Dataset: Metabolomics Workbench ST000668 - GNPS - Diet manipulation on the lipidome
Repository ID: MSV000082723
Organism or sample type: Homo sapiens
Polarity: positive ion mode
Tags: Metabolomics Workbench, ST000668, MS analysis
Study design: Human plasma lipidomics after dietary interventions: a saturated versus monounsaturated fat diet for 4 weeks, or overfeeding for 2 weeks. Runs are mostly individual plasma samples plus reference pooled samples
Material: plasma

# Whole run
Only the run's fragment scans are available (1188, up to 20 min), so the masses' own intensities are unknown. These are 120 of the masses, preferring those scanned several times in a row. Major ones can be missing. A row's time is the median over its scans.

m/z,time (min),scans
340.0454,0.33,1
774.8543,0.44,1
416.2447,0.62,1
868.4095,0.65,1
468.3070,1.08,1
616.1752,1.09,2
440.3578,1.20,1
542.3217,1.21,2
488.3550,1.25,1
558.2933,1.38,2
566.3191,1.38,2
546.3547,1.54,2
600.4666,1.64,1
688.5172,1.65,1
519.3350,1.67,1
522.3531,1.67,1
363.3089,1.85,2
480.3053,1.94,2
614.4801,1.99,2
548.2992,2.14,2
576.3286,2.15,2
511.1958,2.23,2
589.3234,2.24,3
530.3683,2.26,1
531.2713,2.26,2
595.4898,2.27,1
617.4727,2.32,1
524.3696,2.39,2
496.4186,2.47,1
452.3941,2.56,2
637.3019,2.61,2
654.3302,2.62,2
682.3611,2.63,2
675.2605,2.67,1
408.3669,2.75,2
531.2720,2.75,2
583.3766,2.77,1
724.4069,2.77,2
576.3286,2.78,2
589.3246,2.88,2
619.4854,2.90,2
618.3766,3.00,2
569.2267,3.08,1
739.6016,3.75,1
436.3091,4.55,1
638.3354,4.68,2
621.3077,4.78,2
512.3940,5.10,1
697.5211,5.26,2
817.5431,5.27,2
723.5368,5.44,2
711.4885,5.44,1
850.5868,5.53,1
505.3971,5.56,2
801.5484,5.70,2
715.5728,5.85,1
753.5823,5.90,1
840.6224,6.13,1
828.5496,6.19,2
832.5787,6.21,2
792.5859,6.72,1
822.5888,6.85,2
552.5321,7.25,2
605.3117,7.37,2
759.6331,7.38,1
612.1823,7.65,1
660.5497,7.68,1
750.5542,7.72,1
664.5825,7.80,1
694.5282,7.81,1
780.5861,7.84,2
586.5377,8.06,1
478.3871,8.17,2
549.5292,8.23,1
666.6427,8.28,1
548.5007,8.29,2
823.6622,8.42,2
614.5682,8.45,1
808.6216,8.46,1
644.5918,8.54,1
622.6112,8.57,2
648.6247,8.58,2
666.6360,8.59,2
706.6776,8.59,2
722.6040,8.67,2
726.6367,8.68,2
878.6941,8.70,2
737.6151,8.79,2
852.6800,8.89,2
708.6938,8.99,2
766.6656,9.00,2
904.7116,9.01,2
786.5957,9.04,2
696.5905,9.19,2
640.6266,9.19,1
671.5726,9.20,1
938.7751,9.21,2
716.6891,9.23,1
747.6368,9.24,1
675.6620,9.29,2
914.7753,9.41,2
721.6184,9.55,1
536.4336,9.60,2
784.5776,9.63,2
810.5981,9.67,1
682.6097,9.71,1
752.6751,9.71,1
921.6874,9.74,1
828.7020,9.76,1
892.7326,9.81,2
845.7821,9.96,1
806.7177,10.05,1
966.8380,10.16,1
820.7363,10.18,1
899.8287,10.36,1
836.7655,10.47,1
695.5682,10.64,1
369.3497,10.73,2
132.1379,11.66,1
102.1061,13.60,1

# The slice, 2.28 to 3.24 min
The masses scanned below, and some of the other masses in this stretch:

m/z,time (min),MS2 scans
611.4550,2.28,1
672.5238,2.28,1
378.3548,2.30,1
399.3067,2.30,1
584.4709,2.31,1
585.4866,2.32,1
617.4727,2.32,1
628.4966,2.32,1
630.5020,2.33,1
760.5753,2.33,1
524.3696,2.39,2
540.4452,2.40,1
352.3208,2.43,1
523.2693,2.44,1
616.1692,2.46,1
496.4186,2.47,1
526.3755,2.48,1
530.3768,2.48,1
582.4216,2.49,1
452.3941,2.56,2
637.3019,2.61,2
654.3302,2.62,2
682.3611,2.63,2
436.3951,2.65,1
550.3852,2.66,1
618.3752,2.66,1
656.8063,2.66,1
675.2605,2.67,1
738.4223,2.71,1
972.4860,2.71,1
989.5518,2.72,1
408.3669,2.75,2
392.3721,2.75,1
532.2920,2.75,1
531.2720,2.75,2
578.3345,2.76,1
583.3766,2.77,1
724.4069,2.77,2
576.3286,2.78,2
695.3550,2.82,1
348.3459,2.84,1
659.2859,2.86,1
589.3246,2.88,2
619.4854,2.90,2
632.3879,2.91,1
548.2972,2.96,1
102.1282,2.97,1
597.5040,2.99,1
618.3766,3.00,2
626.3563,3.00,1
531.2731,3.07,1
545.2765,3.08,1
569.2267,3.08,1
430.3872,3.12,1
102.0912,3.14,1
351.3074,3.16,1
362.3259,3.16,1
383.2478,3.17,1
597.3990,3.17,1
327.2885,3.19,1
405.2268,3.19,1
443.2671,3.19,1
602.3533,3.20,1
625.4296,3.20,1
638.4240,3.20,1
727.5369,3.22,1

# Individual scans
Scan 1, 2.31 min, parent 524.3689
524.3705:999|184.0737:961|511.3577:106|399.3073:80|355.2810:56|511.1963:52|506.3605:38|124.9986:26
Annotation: Ion formula C26H55NO7P+; adduct and structure open. Confidence 1.00.
Annotated peaks:
- 184.0737 C5H15NO4P+
- 355.2810 C21H39O4+
- 524.3705 precursor

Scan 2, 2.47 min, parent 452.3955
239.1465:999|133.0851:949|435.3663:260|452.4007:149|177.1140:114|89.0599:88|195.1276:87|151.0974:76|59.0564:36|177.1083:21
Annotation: Ion C24H54NO6+, likely [M+NH4]+ of C24H50O6; structure open. Confidence 0.97. Class: Organooxygen compounds.
Annotated peaks:
- 151.0974 C6H15O4+
- 435.3663 C24H51O6+ (loss of NH3)
Ranked candidates for C24H50O6 [M+NH4]+:
- CCCCCCCCCCCCCCOCCOCCOCCOCCOCCO 0.43
- CCCCCCCCCCCCC(C)OCCOCCOCCOCCOCCO (in silico) 0.05
- something else 0.52

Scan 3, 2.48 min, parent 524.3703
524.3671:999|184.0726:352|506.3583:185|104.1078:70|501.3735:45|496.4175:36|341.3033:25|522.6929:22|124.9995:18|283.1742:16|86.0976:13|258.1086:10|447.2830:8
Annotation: Level 3: LPC 18:0 | C26H54NO7P | [M+H]+. Branching and the place of the chain on the backbone are not determined.
Annotated peaks:
- 104.1078 C5H14NO+
- 124.9995 C2H6O4P+
- 184.0726 C5H15NO4P+
- 341.3033 C21H41O3+
- 506.3583 C26H53NO6P+ (loss of H2O)
- 524.3671 precursor

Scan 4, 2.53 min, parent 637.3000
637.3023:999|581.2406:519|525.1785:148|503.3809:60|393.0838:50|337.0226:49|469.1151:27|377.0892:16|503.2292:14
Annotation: Best ion formula, uncertain: C33H51O8P2+. Another ion of the same compound would help confirm this. Confidence 0.53.
Annotated peaks:
- 337.0226 C11H15O8P2+
- 393.0838 C15H23O8P2+
- 469.1151 C21H27O8P2+
- 525.1785 C25H35O8P2+
- 581.2406 C29H43O8P2+ (loss of C4H8)
- 637.3023 precursor

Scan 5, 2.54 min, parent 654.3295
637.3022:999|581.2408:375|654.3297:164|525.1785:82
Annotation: Best ion formula, uncertain: C33H54NO8P2+. Confidence 0.51.
Annotated peaks:
- 525.1785 C25H35O8P2+
- 581.2408 C29H43O8P2+ (loss of C4H11N)
- 637.3022 C33H51O8P2+ (loss of NH3)
- 654.3297 precursor
Ranked candidates for C33H50O8P2 [M+NH4]+:
- CC(C)(C)c1ccc(OP2(=O)OCC3(CO2)COP(=O)(Oc2ccc(C(C)(C)C)cc2C(C)(C)C)OC3)c(C(C)(C)C)c1 0.38
- something else 0.62

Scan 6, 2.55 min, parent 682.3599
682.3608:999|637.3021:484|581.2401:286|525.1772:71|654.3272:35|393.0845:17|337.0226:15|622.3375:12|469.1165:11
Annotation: Neutral losses: C2H7N to 637.3021. Tentative formulas, best first: C31H56NO15+ 0.35.

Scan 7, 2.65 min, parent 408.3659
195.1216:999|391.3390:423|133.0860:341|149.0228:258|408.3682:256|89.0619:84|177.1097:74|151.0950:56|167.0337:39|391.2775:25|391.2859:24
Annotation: Ion C22H50NO5+, likely [M+NH4]+ of C22H46O5; structure open. Confidence 0.96.
Annotated peaks:
- 195.1216 C8H19O5+
- 391.3390 C22H47O5+ (loss of NH3)
- 408.3682 precursor
Ranked candidates for C22H46O5 [M+NH4]+:
- 2-[2-[2-(2-tetradecoxyethoxy)ethoxy]ethoxy]ethanol, CCCCCCCCCCCCCCOCCOCCOCCOCCO 0.50
- something else 0.50

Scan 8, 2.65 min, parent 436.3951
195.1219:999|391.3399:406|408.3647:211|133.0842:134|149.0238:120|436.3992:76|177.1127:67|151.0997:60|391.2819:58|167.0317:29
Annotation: Neutral losses: C2H4 to 408.3647, C2H7N to 391.3399.

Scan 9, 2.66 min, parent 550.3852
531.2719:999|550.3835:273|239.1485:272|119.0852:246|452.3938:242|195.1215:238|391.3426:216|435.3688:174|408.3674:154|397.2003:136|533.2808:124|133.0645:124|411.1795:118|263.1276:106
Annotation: Best ion formula, uncertain: C28H57NO7P+.

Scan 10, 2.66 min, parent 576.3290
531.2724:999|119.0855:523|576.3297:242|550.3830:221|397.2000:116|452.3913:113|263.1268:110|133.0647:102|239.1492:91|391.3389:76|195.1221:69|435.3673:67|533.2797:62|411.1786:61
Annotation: Neutral losses: C2H7N to 531.2724. Fragments with one fitting formula: 119.0855 C9H11+.

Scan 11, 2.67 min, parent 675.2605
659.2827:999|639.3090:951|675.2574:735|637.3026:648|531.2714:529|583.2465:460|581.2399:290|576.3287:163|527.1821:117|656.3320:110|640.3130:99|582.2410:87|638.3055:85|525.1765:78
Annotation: Best ion formula, uncertain: C33H50KO8P2+. Some main peaks are unassigned, so the spectrum may be mixed.

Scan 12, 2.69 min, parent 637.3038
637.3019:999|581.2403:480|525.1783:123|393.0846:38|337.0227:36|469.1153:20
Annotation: Best ion formula, uncertain: C33H51O8P2+. Another ion of the same compound would help confirm this. Confidence 0.59.
Annotated peaks:
- 337.0227 C11H15O8P2+
- 393.0846 C15H23O8P2+
- 469.1153 C21H27O8P2+
- 525.1783 C25H35O8P2+
- 581.2403 C29H43O8P2+ (loss of C4H8)
- 637.3019 precursor

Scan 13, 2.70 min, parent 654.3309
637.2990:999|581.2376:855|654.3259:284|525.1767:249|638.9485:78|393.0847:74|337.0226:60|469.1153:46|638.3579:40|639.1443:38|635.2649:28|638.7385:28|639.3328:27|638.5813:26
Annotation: Best ion formula, uncertain: C33H54NO8P2+. The call may need more than this one scan. Confidence 0.51.
Annotated peaks:
- 337.0226 C11H15O8P2+
- 393.0847 C15H23O8P2+
- 469.1153 C21H27O8P2+
- 525.1767 C25H35O8P2+
- 581.2376 C29H43O8P2+ (loss of C4H11N)
- 654.3259 precursor
Ranked candidates for C33H50O8P2 [M+NH4]+:
- CC(C)(C)c1ccc(OP2(=O)OCC3(CO2)COP(=O)(Oc2ccc(C(C)(C)C)cc2C(C)(C)C)OC3)c(C(C)(C)C)c1 0.25
- something else 0.75

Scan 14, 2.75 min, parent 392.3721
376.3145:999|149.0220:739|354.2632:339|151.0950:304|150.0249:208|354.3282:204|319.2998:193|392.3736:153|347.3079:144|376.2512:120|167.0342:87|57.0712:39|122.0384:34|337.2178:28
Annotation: Best ion formula, uncertain: C22H50NO4+. The call may need more than this one scan. Some main peaks are unassigned, so the spectrum may be mixed.

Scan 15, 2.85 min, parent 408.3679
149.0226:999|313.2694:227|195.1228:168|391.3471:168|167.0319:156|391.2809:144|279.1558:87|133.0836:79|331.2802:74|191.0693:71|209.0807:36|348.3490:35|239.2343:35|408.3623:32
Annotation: Best ion formula, uncertain: C22H50NO5+. This scan alone may not settle the call.

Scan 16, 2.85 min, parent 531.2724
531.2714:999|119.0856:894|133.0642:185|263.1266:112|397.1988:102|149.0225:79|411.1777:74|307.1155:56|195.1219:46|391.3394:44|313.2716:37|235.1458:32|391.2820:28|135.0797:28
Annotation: Best ion formula, uncertain: C33H39O6+. Another ion of the same compound would help confirm this. Confidence 0.67.
Annotated peaks:
- 119.0856 C9H11+
- 133.0642 C9H9O+
- 149.0225 C8H5O3+
- 195.1219 C8H19O5+
- 263.1266 C15H19O4+
- 307.1155 C16H19O6+
- 397.1988 C24H29O5+
- 411.1777 C24H27O6+
- 531.2714 precursor

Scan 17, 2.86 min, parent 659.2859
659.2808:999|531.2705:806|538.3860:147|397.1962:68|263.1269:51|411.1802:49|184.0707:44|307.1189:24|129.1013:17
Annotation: Best ion formula, uncertain: C33H50NaO8P2+. Another ion of the same compound would help confirm this.

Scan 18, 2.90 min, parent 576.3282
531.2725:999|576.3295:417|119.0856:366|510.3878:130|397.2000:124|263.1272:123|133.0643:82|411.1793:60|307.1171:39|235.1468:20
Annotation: Neutral losses: C2H7N to 531.2725. Tentative formulas, best first: C28H51NO9P+ 0.54; C35H46NO6+ 0.12. If right, neutral C28H50NO9P, [M+H]+. Under C28H51NO9P+: fragment formulas: 531.2725 C26H44O9P+, 411.1793 C17H32O9P+, 263.1272 C15H19O4+, 133.0643 C9H9O+, 119.0856 C9H11+.

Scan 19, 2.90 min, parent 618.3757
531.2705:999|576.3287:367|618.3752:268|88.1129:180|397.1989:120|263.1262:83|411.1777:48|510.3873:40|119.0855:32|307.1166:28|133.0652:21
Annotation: Neutral losses: C3H6 to 576.3287. Fragments with one fitting formula: 88.1129 C5H14N+. Tentative formulas, best first: C38H52NO6+ 0.20.

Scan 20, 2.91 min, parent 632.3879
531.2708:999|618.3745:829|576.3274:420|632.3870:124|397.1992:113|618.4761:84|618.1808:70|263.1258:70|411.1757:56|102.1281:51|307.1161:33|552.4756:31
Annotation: Neutral losses: C4H8 to 576.3274. Fragments with one fitting formula: 102.1281 C6H16N+.

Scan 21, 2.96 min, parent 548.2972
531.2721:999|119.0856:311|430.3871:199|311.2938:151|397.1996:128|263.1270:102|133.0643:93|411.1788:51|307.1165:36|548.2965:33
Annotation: Ion C33H42NO6+, likely [M+NH4]+ of C33H38O6; structure open. Confidence 0.89.
Annotated peaks:
- 119.0856 C9H11+
- 133.0643 C9H9O+
- 263.1270 C15H19O4+
- 397.1996 C24H29O5+
- 411.1788 C24H27O6+
- 531.2721 C33H39O6+ (loss of NH3)
- 548.2965 precursor

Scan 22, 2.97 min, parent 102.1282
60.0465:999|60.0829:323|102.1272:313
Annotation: Best ion formula, uncertain: C6H16N+. Some main peaks are unassigned, so the spectrum may be mixed.

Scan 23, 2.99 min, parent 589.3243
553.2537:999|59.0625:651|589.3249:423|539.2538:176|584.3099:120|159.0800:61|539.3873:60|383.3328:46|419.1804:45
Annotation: Best ion formula, uncertain: C35H45N2O6+. Another ion of the same compound would help confirm this. Some main peaks are unassigned, so the spectrum may be mixed.

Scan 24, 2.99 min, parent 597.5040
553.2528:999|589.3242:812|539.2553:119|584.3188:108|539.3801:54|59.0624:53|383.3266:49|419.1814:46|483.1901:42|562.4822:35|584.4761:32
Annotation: Best ion formula, uncertain: C36H69O6+. Another ion of the same compound would help confirm this. Some main peaks are unassigned, so the spectrum may be mixed.

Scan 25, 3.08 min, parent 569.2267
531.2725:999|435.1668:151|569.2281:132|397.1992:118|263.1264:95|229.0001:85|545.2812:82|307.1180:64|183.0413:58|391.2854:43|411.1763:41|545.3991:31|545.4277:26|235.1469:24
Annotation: Best ion formula, uncertain: C33H38KO6+. Another ion of the same compound would help confirm this. Some main peaks are unassigned, so the spectrum may be mixed.

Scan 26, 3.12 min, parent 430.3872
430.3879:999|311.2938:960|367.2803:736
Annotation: Best ion formula, uncertain: C25H52NO4+. Confidence 0.86.
Annotated peaks:
- 311.2938 C20H39O2+
- 430.3879 precursor

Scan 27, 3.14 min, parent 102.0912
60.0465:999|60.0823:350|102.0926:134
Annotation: Best ion formula, uncertain: C5H12NO+. Some main peaks are unassigned, so the spectrum may be mixed.

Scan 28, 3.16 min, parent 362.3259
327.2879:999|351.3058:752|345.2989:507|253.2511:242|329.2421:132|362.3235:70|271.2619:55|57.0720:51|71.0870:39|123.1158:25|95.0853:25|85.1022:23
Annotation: Probably MG 17:0, C20H40O4, as [M+NH4]+. Confidence 0.80.
Annotated peaks:
- 253.2511 C17H33O+
- 271.2619 C17H35O2+ (loss of C3H9NO2)
- 327.2879 C20H39O3+ (loss of H2O + NH3)
- 345.2989 C20H41O4+ (loss of NH3)
- 362.3235 precursor

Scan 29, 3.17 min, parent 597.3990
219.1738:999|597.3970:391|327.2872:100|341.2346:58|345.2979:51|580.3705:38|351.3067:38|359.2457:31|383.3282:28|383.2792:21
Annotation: Tentatively Cn1c(=O)n(Cc2cc(C(C)(C)C)c(O)c(C(C)(C)C)c2)c(=O)n(Cc2cc(C(C)(C)C)c(O)c(C(C)(C)C)c2)c1=O (C34H49N3O5, [M+NH4]+). Confidence 0.64.
Annotated peaks:
- 219.1738 C15H23O+
- 597.3970 precursor
Ranked candidates for C34H49N3O5 [M+NH4]+:
- Cn1c(=O)n(Cc2cc(C(C)(C)C)c(O)c(C(C)(C)C)c2)c(=O)n(Cc2cc(C(C)(C)C)c(O)c(C(C)(C)C)c2)c1=O 0.64
- something else 0.36

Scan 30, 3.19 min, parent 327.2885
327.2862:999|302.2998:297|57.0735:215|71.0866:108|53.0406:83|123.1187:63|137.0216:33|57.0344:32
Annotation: Elutes with scan 28, and the two masses fit one molecule, C20H40O4, as [M+NH4]+ there and [M+H-H2O]+ here. The ion is then C20H39O3+.

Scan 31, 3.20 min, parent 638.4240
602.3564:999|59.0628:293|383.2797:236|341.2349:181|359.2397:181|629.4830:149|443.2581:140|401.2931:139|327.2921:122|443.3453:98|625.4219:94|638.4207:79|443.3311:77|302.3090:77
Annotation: Best ion formula, uncertain: C36H56N5O5+. Another ion of the same compound would help confirm this. Some main peaks are unassigned, so the spectrum may be mixed.

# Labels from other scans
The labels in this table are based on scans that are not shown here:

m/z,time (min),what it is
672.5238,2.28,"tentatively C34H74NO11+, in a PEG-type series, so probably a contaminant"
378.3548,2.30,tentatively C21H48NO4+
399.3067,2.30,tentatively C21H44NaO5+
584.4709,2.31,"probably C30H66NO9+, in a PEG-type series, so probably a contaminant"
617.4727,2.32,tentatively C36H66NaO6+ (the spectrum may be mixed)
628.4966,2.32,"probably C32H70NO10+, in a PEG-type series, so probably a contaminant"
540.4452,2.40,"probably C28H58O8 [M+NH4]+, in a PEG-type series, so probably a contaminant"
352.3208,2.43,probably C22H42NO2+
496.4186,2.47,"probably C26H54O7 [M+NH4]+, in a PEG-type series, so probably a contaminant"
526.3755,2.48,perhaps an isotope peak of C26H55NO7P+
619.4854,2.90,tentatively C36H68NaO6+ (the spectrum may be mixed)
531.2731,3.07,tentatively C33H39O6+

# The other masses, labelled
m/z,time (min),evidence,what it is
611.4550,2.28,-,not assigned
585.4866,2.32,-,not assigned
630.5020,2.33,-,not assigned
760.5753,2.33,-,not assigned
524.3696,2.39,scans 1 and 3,"LPC 18:0, C26H54NO7P [M+H]+"
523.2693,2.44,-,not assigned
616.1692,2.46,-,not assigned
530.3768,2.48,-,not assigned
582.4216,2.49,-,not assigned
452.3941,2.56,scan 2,"probably C24H50O6 [M+NH4]+, in a PEG-type series, so probably a contaminant"
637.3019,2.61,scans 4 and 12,tentatively C33H51O8P2+
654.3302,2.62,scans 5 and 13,tentatively C33H54NO8P2+
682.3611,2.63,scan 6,not assigned
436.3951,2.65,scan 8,not assigned
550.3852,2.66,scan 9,tentatively C28H57NO7P+
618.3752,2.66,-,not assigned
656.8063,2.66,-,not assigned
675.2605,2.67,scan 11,tentatively C33H50KO8P2+ (the spectrum may be mixed)
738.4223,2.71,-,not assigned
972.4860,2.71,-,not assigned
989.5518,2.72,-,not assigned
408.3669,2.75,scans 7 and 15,"probably C22H46O5 [M+NH4]+, in a PEG-type series, so probably a contaminant"
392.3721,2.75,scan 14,tentatively C22H50NO4+ (the spectrum may be mixed)
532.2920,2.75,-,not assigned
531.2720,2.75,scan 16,tentatively C33H39O6+
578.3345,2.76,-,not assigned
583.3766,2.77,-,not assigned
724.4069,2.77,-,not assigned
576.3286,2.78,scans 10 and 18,not assigned
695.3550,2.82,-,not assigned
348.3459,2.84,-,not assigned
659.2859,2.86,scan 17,tentatively C33H50NaO8P2+
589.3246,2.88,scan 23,tentatively C35H45N2O6+ (the spectrum may be mixed)
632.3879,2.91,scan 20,not assigned
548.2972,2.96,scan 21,probably C33H38O6 [M+NH4]+
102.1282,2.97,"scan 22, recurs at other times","tentatively C6H16N+ (the spectrum may be mixed) (perhaps background, or a peak's tail)"
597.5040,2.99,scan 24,tentatively C36H69O6+ (the spectrum may be mixed)
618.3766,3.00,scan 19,not assigned
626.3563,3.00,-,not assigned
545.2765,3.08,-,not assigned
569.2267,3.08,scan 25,tentatively C33H38KO6+ (the spectrum may be mixed)
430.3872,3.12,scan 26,tentatively C25H52NO4+
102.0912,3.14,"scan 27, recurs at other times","tentatively C5H12NO+ (the spectrum may be mixed) (perhaps background, or a peak's tail)"
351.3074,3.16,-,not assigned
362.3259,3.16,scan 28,"likely MG 17:0, C20H40O4 [M+NH4]+"
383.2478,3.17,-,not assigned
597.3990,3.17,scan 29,"tentatively Cn1c(=O)n(Cc2cc(C(C)(C)C)c(O)c(C(C)(C)C)c2)c(=O)n(Cc2cc(C(C)(C)C)c(O)c(C(C)(C)C)c2)c1=O, C34H49N3O5 [M+NH4]+, usually a lab contaminant"
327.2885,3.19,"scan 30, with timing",probably [M+H-H2O]+ of the molecule that gives 362.3259 (likely MG 17:0)
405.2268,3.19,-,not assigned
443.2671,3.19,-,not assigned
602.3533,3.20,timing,"probably [M+Na]+ of the molecule that gives 597.3990 (C34H49N3O5), usually a lab contaminant"
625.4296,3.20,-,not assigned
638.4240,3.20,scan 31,tentatively C36H56N5O5+ (the spectrum may be mixed)
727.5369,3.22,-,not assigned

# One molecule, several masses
- At 3.16 min, 2 masses probably come from one molecule, likely MG 17:0 (C20H40O4): 362.3259 [M+NH4]+ and 327.2885 [M+H-H2O]+.
- At 3.17 min, 2 masses probably come from one molecule, tentatively Cn1c(=O)n(Cc2cc(C(C)(C)C)c(O)c(C(C)(C)C)c2)c(=O)n(Cc2cc(C(C)(C)C)c(O)c(C(C)(C)C)c2)c1=O (C34H49N3O5), usually a lab contaminant: 597.3990 [M+NH4]+ and 602.3533 [M+Na]+.